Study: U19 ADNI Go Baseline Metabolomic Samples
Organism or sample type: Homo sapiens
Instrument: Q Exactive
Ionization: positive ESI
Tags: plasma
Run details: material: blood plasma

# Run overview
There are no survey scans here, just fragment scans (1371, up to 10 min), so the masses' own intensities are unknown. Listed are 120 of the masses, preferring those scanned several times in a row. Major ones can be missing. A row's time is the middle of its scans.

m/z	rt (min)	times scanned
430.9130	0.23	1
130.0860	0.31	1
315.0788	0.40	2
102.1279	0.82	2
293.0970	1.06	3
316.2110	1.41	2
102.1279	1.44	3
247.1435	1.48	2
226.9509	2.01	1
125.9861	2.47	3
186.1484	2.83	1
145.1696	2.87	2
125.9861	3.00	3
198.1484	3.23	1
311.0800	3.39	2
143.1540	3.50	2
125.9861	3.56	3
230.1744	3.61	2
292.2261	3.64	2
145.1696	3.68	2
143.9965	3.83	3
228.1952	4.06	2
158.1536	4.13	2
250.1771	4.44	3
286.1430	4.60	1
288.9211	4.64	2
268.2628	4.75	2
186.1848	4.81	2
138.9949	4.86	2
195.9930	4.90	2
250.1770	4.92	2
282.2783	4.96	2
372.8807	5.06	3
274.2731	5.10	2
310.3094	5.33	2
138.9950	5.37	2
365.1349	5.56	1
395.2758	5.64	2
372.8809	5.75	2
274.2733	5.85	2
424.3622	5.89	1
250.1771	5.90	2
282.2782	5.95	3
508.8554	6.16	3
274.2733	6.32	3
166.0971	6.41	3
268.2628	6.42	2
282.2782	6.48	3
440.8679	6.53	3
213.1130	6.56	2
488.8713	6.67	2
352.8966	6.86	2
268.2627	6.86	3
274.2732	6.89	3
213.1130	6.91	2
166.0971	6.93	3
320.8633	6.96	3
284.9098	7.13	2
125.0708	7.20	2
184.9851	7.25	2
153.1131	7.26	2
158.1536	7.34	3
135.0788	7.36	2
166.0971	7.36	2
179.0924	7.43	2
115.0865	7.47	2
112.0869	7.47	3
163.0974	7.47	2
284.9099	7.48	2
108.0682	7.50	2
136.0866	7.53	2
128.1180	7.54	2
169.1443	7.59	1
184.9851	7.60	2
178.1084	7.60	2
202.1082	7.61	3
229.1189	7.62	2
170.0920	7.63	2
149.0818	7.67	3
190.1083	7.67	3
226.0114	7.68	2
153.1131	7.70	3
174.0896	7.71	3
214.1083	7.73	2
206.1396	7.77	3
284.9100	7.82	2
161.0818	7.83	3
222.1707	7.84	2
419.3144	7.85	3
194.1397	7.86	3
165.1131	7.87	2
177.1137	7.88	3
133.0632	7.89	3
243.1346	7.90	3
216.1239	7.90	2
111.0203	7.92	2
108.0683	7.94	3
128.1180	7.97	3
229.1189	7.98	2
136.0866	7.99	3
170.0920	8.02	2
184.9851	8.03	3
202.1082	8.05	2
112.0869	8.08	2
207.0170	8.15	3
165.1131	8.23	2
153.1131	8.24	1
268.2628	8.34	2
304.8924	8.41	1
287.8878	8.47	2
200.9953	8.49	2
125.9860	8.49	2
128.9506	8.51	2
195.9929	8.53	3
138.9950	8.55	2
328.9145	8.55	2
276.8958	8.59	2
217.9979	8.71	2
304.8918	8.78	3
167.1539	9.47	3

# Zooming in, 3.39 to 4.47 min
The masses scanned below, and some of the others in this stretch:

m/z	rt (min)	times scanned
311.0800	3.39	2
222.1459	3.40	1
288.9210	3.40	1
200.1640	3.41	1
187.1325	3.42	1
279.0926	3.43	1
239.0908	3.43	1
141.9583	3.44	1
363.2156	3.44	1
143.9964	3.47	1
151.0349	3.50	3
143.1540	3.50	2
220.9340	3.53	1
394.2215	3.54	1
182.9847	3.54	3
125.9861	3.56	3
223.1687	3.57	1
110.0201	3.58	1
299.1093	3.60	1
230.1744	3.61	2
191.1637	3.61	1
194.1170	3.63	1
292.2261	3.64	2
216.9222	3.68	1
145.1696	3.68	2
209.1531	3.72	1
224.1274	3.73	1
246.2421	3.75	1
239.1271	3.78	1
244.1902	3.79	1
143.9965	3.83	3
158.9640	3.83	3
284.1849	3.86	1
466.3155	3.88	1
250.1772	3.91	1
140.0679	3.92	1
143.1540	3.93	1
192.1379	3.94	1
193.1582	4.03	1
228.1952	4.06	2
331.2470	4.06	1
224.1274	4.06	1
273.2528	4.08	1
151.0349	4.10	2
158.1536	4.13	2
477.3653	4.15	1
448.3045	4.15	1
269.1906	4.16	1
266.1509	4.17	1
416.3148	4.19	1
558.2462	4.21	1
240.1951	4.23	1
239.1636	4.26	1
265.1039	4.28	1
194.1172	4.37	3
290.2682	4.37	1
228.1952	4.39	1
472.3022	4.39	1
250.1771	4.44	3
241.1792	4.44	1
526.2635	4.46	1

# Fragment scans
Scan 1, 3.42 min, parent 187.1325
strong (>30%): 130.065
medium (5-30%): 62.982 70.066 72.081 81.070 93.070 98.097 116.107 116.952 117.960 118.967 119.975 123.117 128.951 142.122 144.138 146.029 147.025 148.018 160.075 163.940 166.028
Ion formula C10H19O3+; adduct and structure open. A better scan would help confirm this. Much of the strong signal is not assigned to this ion.

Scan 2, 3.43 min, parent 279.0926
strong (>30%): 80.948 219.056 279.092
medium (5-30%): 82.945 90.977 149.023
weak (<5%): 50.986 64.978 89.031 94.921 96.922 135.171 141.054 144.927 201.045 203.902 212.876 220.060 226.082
Ion formula C18H16OP+; adduct and structure open. A better scan would help confirm this. Much of the strong signal is not assigned to this ion.

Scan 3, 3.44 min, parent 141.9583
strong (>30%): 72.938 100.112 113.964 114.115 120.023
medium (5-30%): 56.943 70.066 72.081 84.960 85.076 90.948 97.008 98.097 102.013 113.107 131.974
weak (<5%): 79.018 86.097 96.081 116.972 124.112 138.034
Likely inorganic or metal-containing ion. (p = 0.80)

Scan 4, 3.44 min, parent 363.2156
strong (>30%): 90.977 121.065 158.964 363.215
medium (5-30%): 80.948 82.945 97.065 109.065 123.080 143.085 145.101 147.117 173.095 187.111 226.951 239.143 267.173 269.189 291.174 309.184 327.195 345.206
[M+H]+ of C21H30O5; best candidate, uncertain: Hydrocortisone, CC12CCC(=O)C=C1CCC1C2C(O)CC2(C)C1CCC2(O)C(=O)CO. (p = 0.61).
Fragment ions: 97.065 C6H9O+; 109.065 C7H9O+; 121.065 C8H9O+; 123.080 C8H11O+; 143.085 C11H11+; 145.101 C11H13+; 147.117 C11H15+; 173.095 C12H13O+; 187.111 C13H15O+; 267.173 C19H23O+; 269.189 C19H25O+; 291.174 C21H23O+; 309.184 C21H25O2+; 327.195 C21H27O3+; 345.206 C21H29O4+; 363.215 C21H31O5+ (precursor)
Structure candidates for C21H30O5 [M+H]+, most likely first: Hydrocortisone, CC12CCC(=O)C=C1CCC1C2C(O)CC2(C)C1CCC2(O)C(=O)CO: 61%; CC12CCC(=O)C=C1CCC1(O)C2CCC2(C)C1CCC2(O)C(=O)CO: 5%; 18-hydroxycorticosterone, CC12CCC(=O)C=C1CCC1C2C(O)CC2(CO)C(C(=O)CO)CCC12: 5%; CC12CCC(=O)C=C1CCC1C2C(O)CC2(C)C1CCC21OC1(O)CO: 3%; CC12CCC(=O)C=C1CCC1C3CCC(O)(C(=O)CO)C3(C)CCC12O: 3%; other: 23%

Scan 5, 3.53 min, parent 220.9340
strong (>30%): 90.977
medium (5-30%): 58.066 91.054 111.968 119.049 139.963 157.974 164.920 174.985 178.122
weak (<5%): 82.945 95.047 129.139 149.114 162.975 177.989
Likely inorganic or metal-containing ion. (p = 0.80)

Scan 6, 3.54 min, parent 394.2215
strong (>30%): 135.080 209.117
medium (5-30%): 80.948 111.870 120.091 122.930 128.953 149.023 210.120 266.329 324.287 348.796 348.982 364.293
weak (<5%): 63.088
Likely Bisphenol A bis(2,3-dihydroxypropyl) ether, CC(C)(c1ccc(OCC(O)CO)cc1)c1ccc(OCC(O)CO)cc1 (C21H28O6, [M+NH4]+). A better scan would help confirm this. (p = 0.87).
Fragment ions: 135.080 C9H11O+; 149.023 C8H5O3+; 209.117 C12H17O3+ (*C(C)(C)c1ccc(OCC(O)CO)cc1)
Structure candidates for C21H28O6 [M+NH4]+, most likely first: Bisphenol A bis(2,3-dihydroxypropyl) ether, CC(C)(c1ccc(OCC(O)CO)cc1)c1ccc(OCC(O)CO)cc1: 87%; other: 13%

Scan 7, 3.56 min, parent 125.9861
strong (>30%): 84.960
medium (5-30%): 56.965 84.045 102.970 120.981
Reads as calcium adduct ion (CaC3H4NO2+). (p = 0.65)

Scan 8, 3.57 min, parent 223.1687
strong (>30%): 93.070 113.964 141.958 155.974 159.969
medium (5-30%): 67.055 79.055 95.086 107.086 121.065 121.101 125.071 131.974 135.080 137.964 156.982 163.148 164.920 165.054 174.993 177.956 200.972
Likely formula C14H22O2 ([M+H]+, ion C14H23O2+). Much of the strong signal is not assigned to this ion.

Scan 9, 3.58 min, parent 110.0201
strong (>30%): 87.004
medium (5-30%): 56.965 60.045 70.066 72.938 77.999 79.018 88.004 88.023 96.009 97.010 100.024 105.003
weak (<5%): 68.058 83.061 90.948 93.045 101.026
Likely inorganic or metal-containing ion. (p = 0.91)

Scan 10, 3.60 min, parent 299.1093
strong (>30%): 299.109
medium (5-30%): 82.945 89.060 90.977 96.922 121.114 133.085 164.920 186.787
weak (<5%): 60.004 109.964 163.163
Ion formula C12H20NaO7+; adduct and structure open. This ion alone may not settle the call.

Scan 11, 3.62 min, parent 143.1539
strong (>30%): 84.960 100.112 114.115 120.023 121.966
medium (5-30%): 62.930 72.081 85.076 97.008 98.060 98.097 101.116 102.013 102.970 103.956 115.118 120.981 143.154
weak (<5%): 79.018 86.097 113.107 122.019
Likely formula C8H18N2 ([M+H]+, ion C8H19N2+). (p = 0.73).
Fragment ions: 72.081 C4H10N+; 85.076 C4H9N2+; 98.097 C6H12N+; 100.112 C6H14N+; 143.154 C8H19N2+ (precursor)

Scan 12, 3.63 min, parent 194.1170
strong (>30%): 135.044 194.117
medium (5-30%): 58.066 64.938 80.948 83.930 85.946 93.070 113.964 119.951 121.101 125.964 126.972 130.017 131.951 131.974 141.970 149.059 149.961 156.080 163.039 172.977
Likely formula C11H15NO2 ([M+H]+, ion C11H16NO2+).

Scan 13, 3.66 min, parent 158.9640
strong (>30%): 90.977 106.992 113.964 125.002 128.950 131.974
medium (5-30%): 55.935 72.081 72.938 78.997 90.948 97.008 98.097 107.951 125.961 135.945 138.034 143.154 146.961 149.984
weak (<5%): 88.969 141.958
Likely salt cluster ion. A better scan would help confirm this. (p = 0.78)

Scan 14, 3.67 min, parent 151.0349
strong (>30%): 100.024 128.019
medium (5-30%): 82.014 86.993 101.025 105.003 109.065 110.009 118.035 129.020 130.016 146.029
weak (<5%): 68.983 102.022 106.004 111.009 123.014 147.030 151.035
Reads as magnesium adduct ion (MgC5H7N2O2+). (p = 0.79)

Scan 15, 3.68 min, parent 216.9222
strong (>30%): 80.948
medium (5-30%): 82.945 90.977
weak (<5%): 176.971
Reads as salt cluster ion (C2O2ClF3Na3+). (p = 0.97)

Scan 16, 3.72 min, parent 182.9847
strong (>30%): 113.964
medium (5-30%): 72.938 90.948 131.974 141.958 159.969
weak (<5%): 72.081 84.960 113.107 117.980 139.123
Likely inorganic or metal-containing ion. (p = 0.80)

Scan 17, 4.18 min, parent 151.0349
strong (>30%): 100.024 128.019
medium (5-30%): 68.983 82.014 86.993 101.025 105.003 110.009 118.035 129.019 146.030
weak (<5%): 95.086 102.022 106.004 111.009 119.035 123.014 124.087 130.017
Reads as magnesium adduct ion (MgC5H7N2O2+). (p = 0.79)

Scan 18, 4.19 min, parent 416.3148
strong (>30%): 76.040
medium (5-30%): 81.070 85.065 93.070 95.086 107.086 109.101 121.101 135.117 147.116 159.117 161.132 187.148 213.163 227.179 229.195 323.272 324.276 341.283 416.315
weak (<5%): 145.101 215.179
Likely Glycolithocholic acid, CC(CCC(=O)NCC(=O)O)C1CCC2C3CCC4CC(O)CCC4(C)C3CCC12C (C26H43NO4, [M+H-H2O]+). (p = 0.83).
Fragment ions: 76.040 C2H6NO2+; 81.070 C6H9+; 85.065 C5H9O+; 93.070 C7H9+; 95.086 C7H11+; 107.086 C8H11+; 109.101 C8H13+; 121.101 C9H13+; 135.117 C10H15+; 145.101 C11H13+; 147.116 C11H15+; 159.117 C12H15+; 161.132 C12H17+; 187.148 C14H19+; 213.163 C16H21+; 215.179 C16H23+; 227.179 C17H23+; 229.195 C17H25+; 323.272 C24H35+; 341.283 C24H37O+; 416.315 C26H42NO3+ (precursor)
Structure candidates for C26H43NO4 [M+H-H2O]+, most likely first: Glycolithocholic acid, CC(CCC(=O)NCC(=O)O)C1CCC2C3CCC4CC(O)CCC4(C)C3CCC12C: 83%; other: 17%

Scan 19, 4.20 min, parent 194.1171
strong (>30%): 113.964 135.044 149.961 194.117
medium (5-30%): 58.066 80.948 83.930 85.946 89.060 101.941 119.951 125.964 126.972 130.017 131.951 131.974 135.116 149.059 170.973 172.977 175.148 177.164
Ion formula C11H16NO2+; adduct and structure open. A better scan would help confirm this.

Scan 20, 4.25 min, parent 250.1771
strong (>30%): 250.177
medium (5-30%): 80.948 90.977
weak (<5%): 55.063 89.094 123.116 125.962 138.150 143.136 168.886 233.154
Ion formula C13H25NNaO2+; adduct and structure open. This ion alone may not settle the call.

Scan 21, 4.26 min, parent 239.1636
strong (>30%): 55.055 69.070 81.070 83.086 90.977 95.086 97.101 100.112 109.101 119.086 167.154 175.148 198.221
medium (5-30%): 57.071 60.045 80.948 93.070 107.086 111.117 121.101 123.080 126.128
Ion formula C14H23O3+; adduct and structure open. (p = 0.98).
Fragment ions: 55.055 C4H7+; 57.071 C4H9+; 69.070 C5H9+; 81.070 C6H9+; 83.086 C6H11+; 93.070 C7H9+; 95.086 C7H11+; 97.101 C7H13+; 107.086 C8H11+; 109.101 C8H13+; 111.117 C8H15+; 119.086 C9H11+; 121.101 C9H13+; 123.080 C8H11O+; 175.148 C13H19+

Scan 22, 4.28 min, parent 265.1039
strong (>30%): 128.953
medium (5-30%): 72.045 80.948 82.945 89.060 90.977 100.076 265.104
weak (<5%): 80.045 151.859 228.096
Likely inorganic or metal-containing ion. (p = 0.80)

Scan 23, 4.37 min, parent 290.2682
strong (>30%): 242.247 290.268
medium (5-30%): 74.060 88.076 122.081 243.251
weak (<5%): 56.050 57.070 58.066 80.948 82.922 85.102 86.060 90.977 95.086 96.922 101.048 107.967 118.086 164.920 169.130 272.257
Likely formula C16H35NO3 ([M+H]+, ion C16H36NO3+). (p = 0.89). Class: Organonitrogen compounds.
Fragment ions: 56.050 C3H6N+; 57.070 C4H9+; 58.066 C3H8N+; 74.060 C3H8NO+; 86.060 C4H8NO+; 88.076 C4H10NO+; 95.086 C7H11+; 118.086 C5H12NO2+; 122.081 C4H12NO3+; 242.247 C15H32NO+; 272.257 C16H34NO2+; 290.268 C16H36NO3+ (precursor)
Structure candidates for C16H35NO3 [M+H]+, most likely first: N,N-bis(2-hydroxyethyl)dodecan-1-amine oxide, CCCCCCCCCCCC[N+]([O-])(CCO)CCO: 49%; other: 51%

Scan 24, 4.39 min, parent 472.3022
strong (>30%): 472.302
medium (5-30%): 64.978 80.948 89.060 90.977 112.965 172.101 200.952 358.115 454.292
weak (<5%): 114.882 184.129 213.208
Ion formula C26H43NNaO5+; adduct and structure open. This ion alone may not settle the call.

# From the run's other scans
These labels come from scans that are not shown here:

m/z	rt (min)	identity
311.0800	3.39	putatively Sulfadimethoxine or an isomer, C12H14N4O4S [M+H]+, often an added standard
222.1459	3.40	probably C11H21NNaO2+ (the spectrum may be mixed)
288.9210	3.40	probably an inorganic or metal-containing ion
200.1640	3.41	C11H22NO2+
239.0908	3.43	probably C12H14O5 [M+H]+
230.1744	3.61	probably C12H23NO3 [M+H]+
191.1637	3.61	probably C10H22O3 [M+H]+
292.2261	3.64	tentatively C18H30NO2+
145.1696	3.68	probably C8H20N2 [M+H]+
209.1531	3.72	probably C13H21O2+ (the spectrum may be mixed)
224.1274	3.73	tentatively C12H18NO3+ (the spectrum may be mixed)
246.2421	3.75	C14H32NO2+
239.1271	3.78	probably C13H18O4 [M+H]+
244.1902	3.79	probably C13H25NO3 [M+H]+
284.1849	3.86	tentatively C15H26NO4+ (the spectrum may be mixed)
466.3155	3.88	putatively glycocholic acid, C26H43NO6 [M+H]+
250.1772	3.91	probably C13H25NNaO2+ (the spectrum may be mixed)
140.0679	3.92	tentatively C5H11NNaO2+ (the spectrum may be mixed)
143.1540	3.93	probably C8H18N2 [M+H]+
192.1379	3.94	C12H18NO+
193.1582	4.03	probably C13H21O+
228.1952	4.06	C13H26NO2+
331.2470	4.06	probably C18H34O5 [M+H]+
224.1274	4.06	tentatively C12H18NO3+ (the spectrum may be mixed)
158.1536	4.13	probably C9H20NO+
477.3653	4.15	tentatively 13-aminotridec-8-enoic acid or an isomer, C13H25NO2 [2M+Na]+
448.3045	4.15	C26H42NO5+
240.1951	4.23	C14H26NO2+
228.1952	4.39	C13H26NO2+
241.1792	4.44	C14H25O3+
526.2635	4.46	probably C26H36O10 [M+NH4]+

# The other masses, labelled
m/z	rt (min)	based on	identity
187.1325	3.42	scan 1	probably C10H19O3+ (the spectrum may be mixed)
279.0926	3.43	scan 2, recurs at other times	probably C18H16OP+ (the spectrum may be mixed) (perhaps background, or a peak's tail)
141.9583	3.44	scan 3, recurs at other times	probably an inorganic or metal-containing ion (perhaps background, or a peak's tail)
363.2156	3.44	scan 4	tentatively Hydrocortisone, C21H30O5 [M+H]+
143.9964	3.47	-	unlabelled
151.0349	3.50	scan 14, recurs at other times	probably a magnesium adduct ion (perhaps background, or a peak's tail)
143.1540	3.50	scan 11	probably C8H18N2 [M+H]+
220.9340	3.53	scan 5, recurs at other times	probably an inorganic or metal-containing ion (perhaps background, or a peak's tail)
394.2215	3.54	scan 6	likely Bisphenol A bis(2,3-dihydroxypropyl) ether, C21H28O6 [M+NH4]+, usually a lab contaminant
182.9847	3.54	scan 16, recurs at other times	probably an inorganic or metal-containing ion (perhaps background, or a peak's tail)
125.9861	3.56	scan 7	probably a calcium adduct ion
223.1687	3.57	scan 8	probably C14H22O2 [M+H]+ (the spectrum may be mixed)
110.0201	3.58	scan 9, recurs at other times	probably an inorganic or metal-containing ion (perhaps background, or a peak's tail)
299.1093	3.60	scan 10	probably C12H20NaO7+
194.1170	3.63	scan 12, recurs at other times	probably C11H15NO2 [M+H]+ (perhaps background, or a peak's tail)
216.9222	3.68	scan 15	probably a salt cluster ion
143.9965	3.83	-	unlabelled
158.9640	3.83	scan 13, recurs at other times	probably a salt cluster ion (perhaps background, or a peak's tail)
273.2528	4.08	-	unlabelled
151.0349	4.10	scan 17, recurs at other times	probably a magnesium adduct ion (perhaps background, or a peak's tail)
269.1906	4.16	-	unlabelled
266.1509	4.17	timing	probably [M+K]+ of the molecule that gives 477.3653 (tentatively 13-aminotridec-8-enoic acid or an isomer)
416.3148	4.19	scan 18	likely Glycolithocholic acid, C26H43NO4 [M+H-H2O]+
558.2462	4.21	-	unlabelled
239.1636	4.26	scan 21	C14H23O3+
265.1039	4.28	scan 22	probably an inorganic or metal-containing ion
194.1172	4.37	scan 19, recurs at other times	probably C11H16NO2+ (perhaps background, or a peak's tail)
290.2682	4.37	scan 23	probably C16H35NO3 [M+H]+
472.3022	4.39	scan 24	probably C26H43NNaO5+
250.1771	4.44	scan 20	probably C13H25NNaO2+

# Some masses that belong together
- At 4.15 min, 2 masses probably come from one molecule, tentatively 13-aminotridec-8-enoic acid or an isomer (C13H25NO2): 477.3653 [2M+Na]+ and 266.1509 [M+K]+.